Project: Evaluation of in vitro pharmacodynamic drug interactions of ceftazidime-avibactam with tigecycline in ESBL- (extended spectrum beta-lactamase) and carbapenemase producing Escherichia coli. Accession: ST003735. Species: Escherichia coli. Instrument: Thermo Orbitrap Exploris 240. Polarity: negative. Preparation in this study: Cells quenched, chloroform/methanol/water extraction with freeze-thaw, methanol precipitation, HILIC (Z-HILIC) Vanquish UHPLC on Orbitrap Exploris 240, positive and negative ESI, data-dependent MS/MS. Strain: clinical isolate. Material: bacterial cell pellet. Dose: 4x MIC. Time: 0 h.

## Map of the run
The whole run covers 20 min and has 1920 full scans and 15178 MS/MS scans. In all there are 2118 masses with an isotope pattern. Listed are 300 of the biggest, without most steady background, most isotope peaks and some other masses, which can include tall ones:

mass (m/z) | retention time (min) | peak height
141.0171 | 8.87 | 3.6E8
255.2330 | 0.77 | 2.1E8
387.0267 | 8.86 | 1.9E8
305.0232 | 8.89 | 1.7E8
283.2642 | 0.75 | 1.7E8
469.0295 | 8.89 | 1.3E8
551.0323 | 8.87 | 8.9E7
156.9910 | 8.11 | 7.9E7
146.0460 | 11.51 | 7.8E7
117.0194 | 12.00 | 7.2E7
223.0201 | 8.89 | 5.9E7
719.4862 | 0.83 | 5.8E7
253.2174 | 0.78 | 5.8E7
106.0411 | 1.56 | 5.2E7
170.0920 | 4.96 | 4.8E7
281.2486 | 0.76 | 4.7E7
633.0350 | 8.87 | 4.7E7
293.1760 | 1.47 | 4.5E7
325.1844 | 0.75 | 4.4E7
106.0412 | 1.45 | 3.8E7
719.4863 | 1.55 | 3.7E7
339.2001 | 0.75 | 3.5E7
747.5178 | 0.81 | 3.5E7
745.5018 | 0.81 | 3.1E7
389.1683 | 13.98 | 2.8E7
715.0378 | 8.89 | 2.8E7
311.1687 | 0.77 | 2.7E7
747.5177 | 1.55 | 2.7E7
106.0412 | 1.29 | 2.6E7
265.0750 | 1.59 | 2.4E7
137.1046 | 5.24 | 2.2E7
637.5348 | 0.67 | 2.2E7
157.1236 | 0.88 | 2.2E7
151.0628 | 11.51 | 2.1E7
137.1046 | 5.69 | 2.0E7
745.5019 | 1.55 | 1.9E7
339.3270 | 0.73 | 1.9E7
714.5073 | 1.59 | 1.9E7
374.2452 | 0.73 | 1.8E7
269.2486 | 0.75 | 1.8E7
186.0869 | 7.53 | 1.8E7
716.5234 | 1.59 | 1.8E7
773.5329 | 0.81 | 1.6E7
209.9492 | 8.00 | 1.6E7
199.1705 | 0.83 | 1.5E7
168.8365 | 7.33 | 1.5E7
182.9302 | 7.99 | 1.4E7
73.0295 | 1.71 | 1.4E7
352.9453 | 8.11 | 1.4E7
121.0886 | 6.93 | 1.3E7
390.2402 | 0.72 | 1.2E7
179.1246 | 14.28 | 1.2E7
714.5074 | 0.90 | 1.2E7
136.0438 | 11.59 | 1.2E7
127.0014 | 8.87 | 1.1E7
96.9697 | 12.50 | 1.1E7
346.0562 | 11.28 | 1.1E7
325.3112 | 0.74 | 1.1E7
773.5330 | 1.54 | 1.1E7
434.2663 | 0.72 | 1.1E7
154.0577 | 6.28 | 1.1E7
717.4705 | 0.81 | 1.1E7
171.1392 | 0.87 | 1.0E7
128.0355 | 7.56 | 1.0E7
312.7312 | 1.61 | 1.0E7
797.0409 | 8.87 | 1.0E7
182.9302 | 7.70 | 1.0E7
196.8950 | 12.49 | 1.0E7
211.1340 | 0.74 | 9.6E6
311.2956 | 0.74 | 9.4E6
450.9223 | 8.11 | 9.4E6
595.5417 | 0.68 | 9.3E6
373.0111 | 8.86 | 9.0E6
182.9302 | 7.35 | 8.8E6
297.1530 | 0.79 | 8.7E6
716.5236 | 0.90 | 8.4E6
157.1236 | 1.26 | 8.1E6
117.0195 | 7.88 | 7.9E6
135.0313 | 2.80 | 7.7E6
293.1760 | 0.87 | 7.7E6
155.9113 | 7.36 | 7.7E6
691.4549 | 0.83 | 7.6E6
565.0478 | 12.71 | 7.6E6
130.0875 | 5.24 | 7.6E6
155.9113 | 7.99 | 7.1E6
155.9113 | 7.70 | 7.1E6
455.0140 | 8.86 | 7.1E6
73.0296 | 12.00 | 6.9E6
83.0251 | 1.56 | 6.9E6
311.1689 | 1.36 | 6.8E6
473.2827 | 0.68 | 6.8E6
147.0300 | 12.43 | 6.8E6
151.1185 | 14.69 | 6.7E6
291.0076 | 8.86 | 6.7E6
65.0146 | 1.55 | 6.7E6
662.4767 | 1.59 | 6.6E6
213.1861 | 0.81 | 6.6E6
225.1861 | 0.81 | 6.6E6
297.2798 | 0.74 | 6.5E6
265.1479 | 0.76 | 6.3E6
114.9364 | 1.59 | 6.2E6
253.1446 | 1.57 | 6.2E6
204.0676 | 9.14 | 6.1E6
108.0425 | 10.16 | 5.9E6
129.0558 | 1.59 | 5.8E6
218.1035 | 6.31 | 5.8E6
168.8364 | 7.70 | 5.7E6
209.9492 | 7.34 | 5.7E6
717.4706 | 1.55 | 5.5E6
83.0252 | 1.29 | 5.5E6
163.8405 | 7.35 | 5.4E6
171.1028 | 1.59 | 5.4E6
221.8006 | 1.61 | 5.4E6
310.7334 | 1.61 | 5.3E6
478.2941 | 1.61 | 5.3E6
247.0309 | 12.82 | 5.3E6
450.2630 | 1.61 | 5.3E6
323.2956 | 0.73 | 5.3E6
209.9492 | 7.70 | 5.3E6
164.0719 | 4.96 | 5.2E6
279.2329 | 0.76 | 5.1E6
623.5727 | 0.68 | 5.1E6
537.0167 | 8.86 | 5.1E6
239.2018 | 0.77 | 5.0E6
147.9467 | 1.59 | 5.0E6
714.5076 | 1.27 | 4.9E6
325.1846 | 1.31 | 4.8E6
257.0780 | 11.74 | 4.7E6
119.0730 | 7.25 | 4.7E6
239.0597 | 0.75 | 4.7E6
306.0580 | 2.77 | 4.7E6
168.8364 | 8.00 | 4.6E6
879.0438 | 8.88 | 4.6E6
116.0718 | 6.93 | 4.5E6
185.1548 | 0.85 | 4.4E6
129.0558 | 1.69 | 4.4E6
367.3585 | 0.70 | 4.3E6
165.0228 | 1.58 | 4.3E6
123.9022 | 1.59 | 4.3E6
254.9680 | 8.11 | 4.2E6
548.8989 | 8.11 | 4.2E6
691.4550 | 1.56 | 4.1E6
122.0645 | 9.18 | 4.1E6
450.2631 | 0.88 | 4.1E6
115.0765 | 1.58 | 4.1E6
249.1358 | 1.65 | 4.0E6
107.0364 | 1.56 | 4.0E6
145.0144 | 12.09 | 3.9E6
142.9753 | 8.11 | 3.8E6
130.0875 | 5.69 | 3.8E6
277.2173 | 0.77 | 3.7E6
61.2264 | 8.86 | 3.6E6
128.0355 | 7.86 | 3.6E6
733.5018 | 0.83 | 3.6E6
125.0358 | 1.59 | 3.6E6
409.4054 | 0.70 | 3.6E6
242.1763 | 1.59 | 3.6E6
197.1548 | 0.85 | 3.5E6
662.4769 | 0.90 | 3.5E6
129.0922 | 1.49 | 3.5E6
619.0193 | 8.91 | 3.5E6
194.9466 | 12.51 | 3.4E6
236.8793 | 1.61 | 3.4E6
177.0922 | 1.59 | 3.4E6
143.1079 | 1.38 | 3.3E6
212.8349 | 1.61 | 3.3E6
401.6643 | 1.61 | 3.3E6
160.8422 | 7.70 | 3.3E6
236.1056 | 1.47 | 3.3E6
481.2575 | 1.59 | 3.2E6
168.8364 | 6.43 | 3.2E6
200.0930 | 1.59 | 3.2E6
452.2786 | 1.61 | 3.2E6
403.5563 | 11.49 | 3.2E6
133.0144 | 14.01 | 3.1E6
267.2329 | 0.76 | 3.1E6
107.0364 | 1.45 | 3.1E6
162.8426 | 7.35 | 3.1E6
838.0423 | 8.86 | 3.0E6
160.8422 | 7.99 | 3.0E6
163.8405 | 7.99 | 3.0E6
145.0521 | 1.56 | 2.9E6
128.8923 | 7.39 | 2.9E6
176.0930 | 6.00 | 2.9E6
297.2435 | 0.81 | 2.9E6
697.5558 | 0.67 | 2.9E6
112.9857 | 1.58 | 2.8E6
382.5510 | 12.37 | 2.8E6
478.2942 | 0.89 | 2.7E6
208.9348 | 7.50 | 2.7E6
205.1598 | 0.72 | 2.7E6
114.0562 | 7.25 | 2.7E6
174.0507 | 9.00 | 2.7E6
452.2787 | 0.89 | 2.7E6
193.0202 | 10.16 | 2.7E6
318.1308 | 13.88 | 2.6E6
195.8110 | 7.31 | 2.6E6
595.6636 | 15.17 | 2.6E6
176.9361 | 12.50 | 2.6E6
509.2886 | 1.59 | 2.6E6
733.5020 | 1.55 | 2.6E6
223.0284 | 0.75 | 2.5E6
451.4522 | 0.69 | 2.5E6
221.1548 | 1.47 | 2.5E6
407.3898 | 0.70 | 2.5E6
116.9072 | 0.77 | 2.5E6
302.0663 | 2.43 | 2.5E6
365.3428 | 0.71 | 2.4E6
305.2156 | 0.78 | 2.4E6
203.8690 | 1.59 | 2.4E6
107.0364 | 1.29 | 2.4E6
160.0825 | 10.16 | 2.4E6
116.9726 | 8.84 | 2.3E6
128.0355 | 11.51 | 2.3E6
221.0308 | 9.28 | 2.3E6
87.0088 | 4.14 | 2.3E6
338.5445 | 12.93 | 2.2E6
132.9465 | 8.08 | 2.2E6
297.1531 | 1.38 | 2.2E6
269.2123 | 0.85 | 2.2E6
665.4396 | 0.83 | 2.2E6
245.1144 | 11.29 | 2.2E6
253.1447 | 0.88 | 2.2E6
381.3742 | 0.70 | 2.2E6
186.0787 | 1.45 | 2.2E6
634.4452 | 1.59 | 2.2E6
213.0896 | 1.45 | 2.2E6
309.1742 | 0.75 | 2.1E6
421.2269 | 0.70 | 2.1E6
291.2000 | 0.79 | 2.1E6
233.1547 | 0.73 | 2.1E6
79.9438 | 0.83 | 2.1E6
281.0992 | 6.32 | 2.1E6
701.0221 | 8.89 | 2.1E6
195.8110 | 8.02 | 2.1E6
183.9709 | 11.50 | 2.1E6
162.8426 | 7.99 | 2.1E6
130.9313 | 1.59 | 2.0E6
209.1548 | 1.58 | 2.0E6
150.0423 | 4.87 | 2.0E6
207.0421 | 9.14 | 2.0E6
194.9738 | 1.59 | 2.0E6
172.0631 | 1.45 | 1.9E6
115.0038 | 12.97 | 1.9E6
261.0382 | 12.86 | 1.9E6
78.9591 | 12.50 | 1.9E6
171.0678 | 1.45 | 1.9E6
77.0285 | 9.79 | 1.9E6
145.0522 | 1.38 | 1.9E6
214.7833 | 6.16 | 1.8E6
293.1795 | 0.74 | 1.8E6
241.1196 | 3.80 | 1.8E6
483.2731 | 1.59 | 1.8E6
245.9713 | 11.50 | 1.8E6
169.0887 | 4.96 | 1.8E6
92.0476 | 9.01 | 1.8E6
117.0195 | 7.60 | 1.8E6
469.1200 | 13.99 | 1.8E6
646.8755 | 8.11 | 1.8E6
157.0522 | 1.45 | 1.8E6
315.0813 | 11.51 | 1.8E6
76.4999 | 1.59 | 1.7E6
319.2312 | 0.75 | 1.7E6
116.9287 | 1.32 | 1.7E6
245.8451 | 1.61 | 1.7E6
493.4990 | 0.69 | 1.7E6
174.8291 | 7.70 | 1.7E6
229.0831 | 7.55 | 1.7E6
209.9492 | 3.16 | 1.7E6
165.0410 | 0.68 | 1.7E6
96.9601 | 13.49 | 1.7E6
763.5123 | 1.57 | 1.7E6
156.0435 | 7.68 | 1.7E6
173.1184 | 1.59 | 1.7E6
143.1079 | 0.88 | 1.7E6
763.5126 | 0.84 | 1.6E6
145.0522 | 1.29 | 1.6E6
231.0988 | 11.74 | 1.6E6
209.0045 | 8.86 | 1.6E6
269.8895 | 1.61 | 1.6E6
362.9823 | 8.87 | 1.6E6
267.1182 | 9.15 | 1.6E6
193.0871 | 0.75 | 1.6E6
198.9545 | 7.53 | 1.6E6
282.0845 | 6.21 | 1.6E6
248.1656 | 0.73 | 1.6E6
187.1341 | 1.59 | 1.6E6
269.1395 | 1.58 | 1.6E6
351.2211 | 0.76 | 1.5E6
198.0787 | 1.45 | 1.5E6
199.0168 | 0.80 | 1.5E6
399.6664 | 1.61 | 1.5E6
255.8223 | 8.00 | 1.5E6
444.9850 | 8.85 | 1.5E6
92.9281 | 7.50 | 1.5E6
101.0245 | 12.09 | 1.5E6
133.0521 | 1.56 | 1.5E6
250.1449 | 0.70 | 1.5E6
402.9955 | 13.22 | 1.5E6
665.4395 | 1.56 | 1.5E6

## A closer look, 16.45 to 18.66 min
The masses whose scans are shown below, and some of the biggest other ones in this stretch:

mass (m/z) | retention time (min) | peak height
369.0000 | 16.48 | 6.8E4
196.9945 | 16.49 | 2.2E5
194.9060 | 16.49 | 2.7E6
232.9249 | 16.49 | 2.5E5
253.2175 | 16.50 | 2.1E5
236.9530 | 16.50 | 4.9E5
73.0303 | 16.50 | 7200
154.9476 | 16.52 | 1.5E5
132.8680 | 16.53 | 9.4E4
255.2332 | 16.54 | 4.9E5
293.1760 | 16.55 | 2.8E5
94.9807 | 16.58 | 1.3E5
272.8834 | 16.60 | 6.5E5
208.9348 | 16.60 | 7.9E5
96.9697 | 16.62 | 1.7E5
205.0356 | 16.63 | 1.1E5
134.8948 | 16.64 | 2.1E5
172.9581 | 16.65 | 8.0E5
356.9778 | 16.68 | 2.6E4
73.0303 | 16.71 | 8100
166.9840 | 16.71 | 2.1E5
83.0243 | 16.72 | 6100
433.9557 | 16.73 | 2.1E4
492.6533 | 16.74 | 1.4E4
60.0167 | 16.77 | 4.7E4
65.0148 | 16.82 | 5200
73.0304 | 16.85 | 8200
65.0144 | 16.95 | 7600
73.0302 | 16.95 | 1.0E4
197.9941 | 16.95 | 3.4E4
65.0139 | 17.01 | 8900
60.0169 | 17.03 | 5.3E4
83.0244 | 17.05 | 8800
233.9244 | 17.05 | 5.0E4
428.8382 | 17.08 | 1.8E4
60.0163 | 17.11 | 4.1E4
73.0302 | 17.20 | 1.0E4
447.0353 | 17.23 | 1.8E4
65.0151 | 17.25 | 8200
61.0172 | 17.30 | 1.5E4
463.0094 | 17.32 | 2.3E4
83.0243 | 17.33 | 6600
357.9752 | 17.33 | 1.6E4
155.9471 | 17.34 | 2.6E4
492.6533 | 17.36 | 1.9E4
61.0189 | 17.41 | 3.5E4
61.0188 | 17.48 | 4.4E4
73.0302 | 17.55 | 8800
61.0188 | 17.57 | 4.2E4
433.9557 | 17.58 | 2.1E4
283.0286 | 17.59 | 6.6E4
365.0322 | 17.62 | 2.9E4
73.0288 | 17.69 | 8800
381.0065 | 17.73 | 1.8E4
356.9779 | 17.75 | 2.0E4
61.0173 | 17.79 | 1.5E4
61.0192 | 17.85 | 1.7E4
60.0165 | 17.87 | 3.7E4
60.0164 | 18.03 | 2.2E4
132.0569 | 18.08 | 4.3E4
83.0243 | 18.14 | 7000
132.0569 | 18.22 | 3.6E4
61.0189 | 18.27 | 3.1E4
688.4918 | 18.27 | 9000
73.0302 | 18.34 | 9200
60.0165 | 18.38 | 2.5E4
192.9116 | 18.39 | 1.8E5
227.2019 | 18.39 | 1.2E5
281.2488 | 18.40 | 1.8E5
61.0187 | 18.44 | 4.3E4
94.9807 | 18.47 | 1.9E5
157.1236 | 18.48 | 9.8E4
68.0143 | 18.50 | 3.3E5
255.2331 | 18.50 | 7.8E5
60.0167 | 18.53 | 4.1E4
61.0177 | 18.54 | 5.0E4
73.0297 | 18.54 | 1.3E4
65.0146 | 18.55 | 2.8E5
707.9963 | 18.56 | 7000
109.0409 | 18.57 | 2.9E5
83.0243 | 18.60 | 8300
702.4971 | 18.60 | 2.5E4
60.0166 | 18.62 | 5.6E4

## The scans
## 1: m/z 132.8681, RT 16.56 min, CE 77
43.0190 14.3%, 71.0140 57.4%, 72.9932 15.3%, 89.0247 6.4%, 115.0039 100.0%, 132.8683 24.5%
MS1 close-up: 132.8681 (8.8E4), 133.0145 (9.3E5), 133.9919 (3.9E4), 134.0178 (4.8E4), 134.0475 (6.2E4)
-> No confident match or formula. The spectrum may be mixed.

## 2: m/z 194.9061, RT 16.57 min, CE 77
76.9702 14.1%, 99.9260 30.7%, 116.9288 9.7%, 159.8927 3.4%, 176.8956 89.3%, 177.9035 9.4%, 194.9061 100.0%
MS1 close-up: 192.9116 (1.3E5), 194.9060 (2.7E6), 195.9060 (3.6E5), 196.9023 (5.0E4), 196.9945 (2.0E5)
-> Reads as inorganic or metal-containing ion. (p = 0.80)

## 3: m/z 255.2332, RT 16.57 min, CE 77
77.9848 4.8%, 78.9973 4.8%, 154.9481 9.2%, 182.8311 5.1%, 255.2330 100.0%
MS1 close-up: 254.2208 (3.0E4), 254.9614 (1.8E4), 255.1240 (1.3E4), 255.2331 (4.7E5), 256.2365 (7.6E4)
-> Composition C16H31O2-; not identified further.

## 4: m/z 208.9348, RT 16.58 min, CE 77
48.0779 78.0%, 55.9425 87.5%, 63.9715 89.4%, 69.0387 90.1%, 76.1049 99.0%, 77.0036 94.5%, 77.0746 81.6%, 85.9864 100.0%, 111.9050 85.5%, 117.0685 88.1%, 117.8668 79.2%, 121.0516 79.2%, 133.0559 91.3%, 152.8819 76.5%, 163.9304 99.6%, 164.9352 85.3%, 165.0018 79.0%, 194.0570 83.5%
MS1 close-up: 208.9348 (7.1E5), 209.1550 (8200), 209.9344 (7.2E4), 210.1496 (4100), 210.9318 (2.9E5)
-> Ion formula probably C5H3Cl2N2OS-. A better scan would help confirm this. Much of the strong signal is not assigned to this ion.

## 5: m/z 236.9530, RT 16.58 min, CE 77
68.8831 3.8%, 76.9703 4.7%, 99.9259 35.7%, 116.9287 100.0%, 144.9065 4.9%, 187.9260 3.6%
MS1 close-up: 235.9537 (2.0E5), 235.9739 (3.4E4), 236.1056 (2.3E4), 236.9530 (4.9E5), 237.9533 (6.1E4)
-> Reads as metal adduct ion. (p = 0.53)

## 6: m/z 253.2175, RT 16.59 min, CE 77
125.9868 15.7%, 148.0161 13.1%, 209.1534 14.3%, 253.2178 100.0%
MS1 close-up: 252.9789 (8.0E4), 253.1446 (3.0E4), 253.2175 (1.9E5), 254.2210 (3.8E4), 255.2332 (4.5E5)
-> Ion C16H29O2-, likely [M-H]- of C16H30O2; structure open.

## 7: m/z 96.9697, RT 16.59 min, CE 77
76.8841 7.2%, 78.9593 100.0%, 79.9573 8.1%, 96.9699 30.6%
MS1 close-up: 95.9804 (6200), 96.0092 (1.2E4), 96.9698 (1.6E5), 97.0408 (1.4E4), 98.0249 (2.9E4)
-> Ion formula probably CH2ClO3-. (p = 0.52).
Structure candidates for CH3ClO3 [M-H]-, most likely first:
- chloromethanetriol, OC(O)(O)Cl (0.10)
- something else (0.90)
Peak assignments:
- 78.9593 = CClO2- (H2O lost)
- 96.9699 = CH2ClO3- (precursor)

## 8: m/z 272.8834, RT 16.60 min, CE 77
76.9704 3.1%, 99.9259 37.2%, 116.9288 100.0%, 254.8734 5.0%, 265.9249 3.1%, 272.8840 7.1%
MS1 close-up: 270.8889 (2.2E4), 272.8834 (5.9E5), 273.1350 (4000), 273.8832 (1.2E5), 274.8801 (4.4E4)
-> Reads as inorganic or metal-containing ion. A better scan would help confirm this. (p = 0.78)

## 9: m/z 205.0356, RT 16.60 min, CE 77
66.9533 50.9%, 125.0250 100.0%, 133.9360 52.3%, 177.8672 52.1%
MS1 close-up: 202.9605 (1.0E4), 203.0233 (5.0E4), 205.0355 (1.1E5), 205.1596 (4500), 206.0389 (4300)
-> Ion C7H9O7-, likely [M-H]- of C7H10O7; structure open. Much of the strong signal is not assigned to this ion.

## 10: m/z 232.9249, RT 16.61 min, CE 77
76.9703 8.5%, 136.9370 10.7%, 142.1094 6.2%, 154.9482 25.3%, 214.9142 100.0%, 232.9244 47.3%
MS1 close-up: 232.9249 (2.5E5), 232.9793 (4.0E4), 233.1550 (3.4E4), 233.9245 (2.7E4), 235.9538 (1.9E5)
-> Reads as inorganic or metal-containing ion. (p = 0.80)

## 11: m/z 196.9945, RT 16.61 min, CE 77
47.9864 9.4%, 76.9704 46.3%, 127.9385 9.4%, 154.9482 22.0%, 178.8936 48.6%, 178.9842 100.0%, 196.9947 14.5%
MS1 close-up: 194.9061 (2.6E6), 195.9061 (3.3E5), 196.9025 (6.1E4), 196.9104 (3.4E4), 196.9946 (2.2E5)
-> Reads as inorganic or metal-containing ion. (p = 0.80)

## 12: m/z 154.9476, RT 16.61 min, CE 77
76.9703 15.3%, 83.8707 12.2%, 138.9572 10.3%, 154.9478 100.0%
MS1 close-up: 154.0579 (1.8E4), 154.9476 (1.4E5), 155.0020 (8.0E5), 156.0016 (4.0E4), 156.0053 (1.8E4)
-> Ion formula probably C2H3O4S2-. A better scan would help confirm this. The spectrum may be mixed.

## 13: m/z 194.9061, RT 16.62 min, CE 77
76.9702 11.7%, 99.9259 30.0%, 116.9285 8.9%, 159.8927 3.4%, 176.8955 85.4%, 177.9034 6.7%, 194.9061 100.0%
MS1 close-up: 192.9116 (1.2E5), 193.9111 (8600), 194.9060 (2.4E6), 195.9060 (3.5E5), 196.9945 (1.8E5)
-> Reads as inorganic or metal-containing ion. (p = 0.80)

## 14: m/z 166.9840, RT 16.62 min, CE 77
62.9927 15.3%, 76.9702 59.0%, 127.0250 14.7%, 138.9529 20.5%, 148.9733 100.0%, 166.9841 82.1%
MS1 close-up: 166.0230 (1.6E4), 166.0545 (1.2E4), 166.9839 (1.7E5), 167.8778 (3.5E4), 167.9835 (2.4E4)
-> Reads as inorganic or metal-containing ion. (p = 0.65)

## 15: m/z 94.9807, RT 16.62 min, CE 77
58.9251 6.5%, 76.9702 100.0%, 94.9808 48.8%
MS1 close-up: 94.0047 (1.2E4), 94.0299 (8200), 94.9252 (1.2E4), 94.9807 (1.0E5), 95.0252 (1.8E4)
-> Ion CH3O3S-, likely [M-H]- of CH4O3S; structure open. A better scan would help confirm this. (p = 0.78).
Structure candidates for CH4O3S [M-H]-, most likely first:
- Methanesulfonic acid, CS(=O)(=O)O (0.29)
- C=S(=O)(O)O (0.05)
- hydroxymethanesulfinic acid, O=S(O)CO (0.03)
- something else (0.63)
Peak assignments:
- 76.9702 = CHO2S- (H2O lost)
- 94.9808 = CH3O3S- (precursor)

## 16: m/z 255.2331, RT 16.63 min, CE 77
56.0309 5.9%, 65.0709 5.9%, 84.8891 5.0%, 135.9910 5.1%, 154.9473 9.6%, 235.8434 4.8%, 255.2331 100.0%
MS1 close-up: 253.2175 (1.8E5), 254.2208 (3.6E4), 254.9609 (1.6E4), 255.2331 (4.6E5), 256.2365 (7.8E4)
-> Ion formula probably C16H31O2-.

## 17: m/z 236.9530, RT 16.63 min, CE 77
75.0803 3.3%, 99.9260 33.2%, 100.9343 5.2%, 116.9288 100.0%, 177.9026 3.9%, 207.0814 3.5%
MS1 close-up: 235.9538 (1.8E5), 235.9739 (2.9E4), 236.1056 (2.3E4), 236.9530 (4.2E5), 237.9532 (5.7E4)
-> Reads as inorganic or metal-containing ion. A better scan would help confirm this. (p = 0.78)

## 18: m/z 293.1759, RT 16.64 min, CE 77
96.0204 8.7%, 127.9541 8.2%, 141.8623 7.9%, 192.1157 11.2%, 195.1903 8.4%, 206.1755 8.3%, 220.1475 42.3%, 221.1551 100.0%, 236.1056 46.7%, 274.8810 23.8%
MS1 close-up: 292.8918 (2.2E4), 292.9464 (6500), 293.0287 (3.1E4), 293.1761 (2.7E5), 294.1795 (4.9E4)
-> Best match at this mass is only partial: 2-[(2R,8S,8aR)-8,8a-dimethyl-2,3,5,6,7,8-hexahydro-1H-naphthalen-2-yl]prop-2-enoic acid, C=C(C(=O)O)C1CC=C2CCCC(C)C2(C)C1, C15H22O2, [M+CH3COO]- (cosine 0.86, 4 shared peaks). Formula candidates: C17H25O4-, score 0.87.

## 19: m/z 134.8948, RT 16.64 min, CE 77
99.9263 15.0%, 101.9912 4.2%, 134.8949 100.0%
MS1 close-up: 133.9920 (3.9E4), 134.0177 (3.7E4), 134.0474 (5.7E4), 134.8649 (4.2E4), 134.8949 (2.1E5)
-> Reads as inorganic or metal-containing ion. A better scan would help confirm this. (p = 0.78)

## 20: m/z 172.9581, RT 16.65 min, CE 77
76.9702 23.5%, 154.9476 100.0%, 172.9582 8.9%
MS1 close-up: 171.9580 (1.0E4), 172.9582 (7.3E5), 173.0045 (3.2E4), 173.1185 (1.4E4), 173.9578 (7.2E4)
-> Reads as inorganic or metal-containing ion. (p = 0.65)

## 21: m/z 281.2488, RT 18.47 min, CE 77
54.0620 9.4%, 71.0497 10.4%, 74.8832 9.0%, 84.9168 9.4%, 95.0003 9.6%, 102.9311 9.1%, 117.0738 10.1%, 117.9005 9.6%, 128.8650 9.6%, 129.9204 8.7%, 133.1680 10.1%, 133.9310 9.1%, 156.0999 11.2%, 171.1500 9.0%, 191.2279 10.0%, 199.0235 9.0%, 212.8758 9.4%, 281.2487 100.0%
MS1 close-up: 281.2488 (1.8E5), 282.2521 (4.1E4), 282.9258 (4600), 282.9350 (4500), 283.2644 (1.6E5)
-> Composition C18H33O2-; not identified further.

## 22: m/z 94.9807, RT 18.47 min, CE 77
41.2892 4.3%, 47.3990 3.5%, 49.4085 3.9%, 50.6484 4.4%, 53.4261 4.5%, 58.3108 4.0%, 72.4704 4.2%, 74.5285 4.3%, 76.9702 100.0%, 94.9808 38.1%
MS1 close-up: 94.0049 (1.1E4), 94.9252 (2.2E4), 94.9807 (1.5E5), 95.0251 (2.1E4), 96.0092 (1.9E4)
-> Composition CH3O3S-; not identified further. A better scan would help confirm this. (p = 0.94).
Structure candidates for CH4O3S [M-H]-, most likely first:
- Methanesulfonic acid, CS(=O)(=O)O (0.23)
- C=S(=O)(O)O (0.04)
- something else (0.73)
Peak assignments:
- 76.9702 = CHO2S- (H2O lost)
- 94.9808 = CH3O3S- (precursor)

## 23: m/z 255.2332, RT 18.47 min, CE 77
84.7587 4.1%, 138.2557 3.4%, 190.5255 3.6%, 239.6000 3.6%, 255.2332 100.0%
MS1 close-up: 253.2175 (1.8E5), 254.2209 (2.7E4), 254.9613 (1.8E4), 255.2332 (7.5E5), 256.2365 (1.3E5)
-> Ion formula probably C16H31O2-. A better scan would help confirm this.

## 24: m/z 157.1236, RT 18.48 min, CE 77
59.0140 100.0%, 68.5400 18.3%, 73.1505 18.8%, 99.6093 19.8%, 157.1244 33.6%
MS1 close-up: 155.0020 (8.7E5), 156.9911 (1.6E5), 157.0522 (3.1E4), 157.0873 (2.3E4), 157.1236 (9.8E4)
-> Ion C9H17O2-, likely [M-H]- of C9H18O2; structure open. A better scan would help confirm this. (p = 0.83) The spectrum may be mixed.
Structure candidates for C9H18O2 [M-H]-, most likely first:
- Heptyl acetate, CCCCCCCOC(C)=O (0.26)
- something else (0.74)
Peak assignments:
- 59.0140 = C2H3O2- (C7H14 lost)
- 157.1244 = C9H17O2- (precursor)

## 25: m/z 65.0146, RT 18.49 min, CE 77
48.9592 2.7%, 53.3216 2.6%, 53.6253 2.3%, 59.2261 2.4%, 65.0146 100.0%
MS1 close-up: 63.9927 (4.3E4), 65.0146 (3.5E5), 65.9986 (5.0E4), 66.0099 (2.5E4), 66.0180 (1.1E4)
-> Composition C3HN2-; not identified further. Possibly formed in the source.

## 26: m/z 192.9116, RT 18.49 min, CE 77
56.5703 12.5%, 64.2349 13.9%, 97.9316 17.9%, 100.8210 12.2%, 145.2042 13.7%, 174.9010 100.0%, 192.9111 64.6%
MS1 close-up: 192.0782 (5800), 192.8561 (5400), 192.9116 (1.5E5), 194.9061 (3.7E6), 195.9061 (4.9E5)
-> Reads as inorganic or metal-containing ion. A better scan would help confirm this. (p = 0.78)

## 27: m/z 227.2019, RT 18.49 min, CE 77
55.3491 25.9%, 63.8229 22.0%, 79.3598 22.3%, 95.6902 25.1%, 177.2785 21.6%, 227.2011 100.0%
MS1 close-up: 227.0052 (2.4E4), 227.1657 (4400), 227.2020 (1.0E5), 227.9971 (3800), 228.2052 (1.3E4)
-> Ion formula probably C14H27O2-. A better scan would help confirm this. Much of the strong signal is not assigned to this ion.

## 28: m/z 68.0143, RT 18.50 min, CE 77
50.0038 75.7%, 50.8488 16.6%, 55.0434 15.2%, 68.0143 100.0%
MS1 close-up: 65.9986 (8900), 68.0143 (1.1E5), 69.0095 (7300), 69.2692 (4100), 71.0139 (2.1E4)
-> Ion C3H2NO-, likely [M-H]- of C3H3NO; structure open. (p = 0.90).
Peak assignments:
- 50.0038 = C3N- (H2O lost)
- 68.0143 = C3H2NO- (precursor)

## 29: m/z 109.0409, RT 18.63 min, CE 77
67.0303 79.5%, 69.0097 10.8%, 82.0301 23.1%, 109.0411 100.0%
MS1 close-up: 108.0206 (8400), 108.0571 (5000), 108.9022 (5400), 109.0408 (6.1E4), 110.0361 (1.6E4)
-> Ion C5H5N2O-, likely [M-H]- of C5H6N2O; structure open. (p = 0.99).
Structure candidates for C5H6N2O [M-H]-, most likely first:
- 1-Acetylimidazole, CC(=O)n1ccnc1 (0.30)
- N-(1-cyanoethenyl)acetamide, C=C(C#N)NC(C)=O (0.06)
- something else (0.64)
Peak assignments:
- 67.0303 = C3H3N2- (C2H2O lost)
- 69.0097 = C2HN2O- (C3H4 lost)
- 82.0301 = C4H4NO- (HCN lost)
- 109.0411 = C5H5N2O- (precursor)

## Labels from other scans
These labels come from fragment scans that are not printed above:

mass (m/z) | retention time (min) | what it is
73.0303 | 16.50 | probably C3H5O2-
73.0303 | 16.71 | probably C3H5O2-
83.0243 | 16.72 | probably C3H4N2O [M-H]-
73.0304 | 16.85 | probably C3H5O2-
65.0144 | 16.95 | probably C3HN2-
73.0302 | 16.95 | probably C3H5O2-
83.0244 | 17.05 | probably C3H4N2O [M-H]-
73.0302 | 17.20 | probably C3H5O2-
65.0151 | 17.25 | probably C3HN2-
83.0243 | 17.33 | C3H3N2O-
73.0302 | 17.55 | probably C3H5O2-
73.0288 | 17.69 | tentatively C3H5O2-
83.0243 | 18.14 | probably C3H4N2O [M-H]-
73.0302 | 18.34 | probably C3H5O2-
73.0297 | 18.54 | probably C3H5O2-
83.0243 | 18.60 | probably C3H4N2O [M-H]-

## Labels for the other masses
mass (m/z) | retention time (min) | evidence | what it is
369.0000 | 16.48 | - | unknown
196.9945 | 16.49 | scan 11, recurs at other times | probably an inorganic or metal-containing ion (perhaps background, or a peak's tail)
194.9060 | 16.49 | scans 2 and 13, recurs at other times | probably an inorganic or metal-containing ion (perhaps background, or a peak's tail)
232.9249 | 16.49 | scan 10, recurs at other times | probably an inorganic or metal-containing ion (perhaps background, or a peak's tail)
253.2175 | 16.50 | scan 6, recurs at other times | probably C16H30O2 [M-H]- (perhaps background, or a peak's tail)
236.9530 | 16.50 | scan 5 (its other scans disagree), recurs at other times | probably a metal adduct ion (perhaps background, or a peak's tail)
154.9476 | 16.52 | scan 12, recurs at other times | tentatively C2H3O4S2- (the spectrum may be mixed) (perhaps background, or a peak's tail)
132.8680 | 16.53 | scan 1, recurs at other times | unknown (perhaps background, or a peak's tail)
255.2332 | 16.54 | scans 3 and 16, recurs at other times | probably C16H31O2- (perhaps background, or a peak's tail)
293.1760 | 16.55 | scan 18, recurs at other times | unknown (perhaps background, or a peak's tail)
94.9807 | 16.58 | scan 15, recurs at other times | probably CH4O3S [M-H]- (perhaps background, or a peak's tail)
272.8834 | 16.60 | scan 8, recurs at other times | probably an inorganic or metal-containing ion (perhaps background, or a peak's tail)
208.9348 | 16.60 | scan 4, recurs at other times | tentatively C5H3Cl2N2OS- (the spectrum may be mixed) (perhaps background, or a peak's tail)
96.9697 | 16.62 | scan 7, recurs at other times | tentatively CH2ClO3- (perhaps background, or a peak's tail)
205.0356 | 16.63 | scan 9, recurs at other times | probably C7H10O7 [M-H]- (the spectrum may be mixed) (perhaps background, or a peak's tail)
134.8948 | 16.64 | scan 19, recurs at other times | probably an inorganic or metal-containing ion (perhaps background, or a peak's tail)
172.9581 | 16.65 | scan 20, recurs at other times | probably an inorganic or metal-containing ion (perhaps background, or a peak's tail)
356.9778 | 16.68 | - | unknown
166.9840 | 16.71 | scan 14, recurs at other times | probably an inorganic or metal-containing ion (perhaps background, or a peak's tail)
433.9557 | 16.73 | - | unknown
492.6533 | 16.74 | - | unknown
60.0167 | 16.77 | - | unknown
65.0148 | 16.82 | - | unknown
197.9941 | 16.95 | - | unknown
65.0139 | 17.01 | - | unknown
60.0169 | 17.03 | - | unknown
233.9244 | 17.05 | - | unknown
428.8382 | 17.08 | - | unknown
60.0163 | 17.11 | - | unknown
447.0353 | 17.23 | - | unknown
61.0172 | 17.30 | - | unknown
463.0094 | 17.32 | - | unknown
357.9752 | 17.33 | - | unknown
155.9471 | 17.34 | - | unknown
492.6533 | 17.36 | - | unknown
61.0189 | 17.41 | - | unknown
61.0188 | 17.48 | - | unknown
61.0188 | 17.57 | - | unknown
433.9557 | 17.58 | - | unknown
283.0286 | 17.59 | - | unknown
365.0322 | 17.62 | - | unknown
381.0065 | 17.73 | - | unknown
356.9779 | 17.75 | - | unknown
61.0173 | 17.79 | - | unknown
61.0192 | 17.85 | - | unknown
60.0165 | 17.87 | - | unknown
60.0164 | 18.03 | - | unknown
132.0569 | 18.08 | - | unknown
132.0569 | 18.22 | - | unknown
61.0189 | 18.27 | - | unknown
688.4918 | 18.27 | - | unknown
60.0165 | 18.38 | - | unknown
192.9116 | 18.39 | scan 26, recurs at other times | probably an inorganic or metal-containing ion (perhaps background, or a peak's tail)
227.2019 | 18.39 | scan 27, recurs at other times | tentatively C14H27O2- (the spectrum may be mixed) (perhaps background, or a peak's tail)
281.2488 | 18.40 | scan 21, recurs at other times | probably C18H33O2- (perhaps background, or a peak's tail)
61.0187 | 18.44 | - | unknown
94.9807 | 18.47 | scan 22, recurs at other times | probably CH3O3S- (perhaps background, or a peak's tail)
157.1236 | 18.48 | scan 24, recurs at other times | probably C9H18O2 [M-H]- (the spectrum may be mixed) (perhaps background, or a peak's tail)
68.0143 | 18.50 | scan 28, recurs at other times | probably C3H3NO [M-H]- (perhaps background, or a peak's tail)
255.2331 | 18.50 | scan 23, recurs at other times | tentatively C16H31O2- (perhaps background, or a peak's tail)
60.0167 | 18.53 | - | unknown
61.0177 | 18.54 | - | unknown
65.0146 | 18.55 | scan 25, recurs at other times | probably C3HN2- (perhaps background, or a peak's tail)
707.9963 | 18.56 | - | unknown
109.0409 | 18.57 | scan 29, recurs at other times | probably C5H6N2O [M-H]- (perhaps background, or a peak's tail)
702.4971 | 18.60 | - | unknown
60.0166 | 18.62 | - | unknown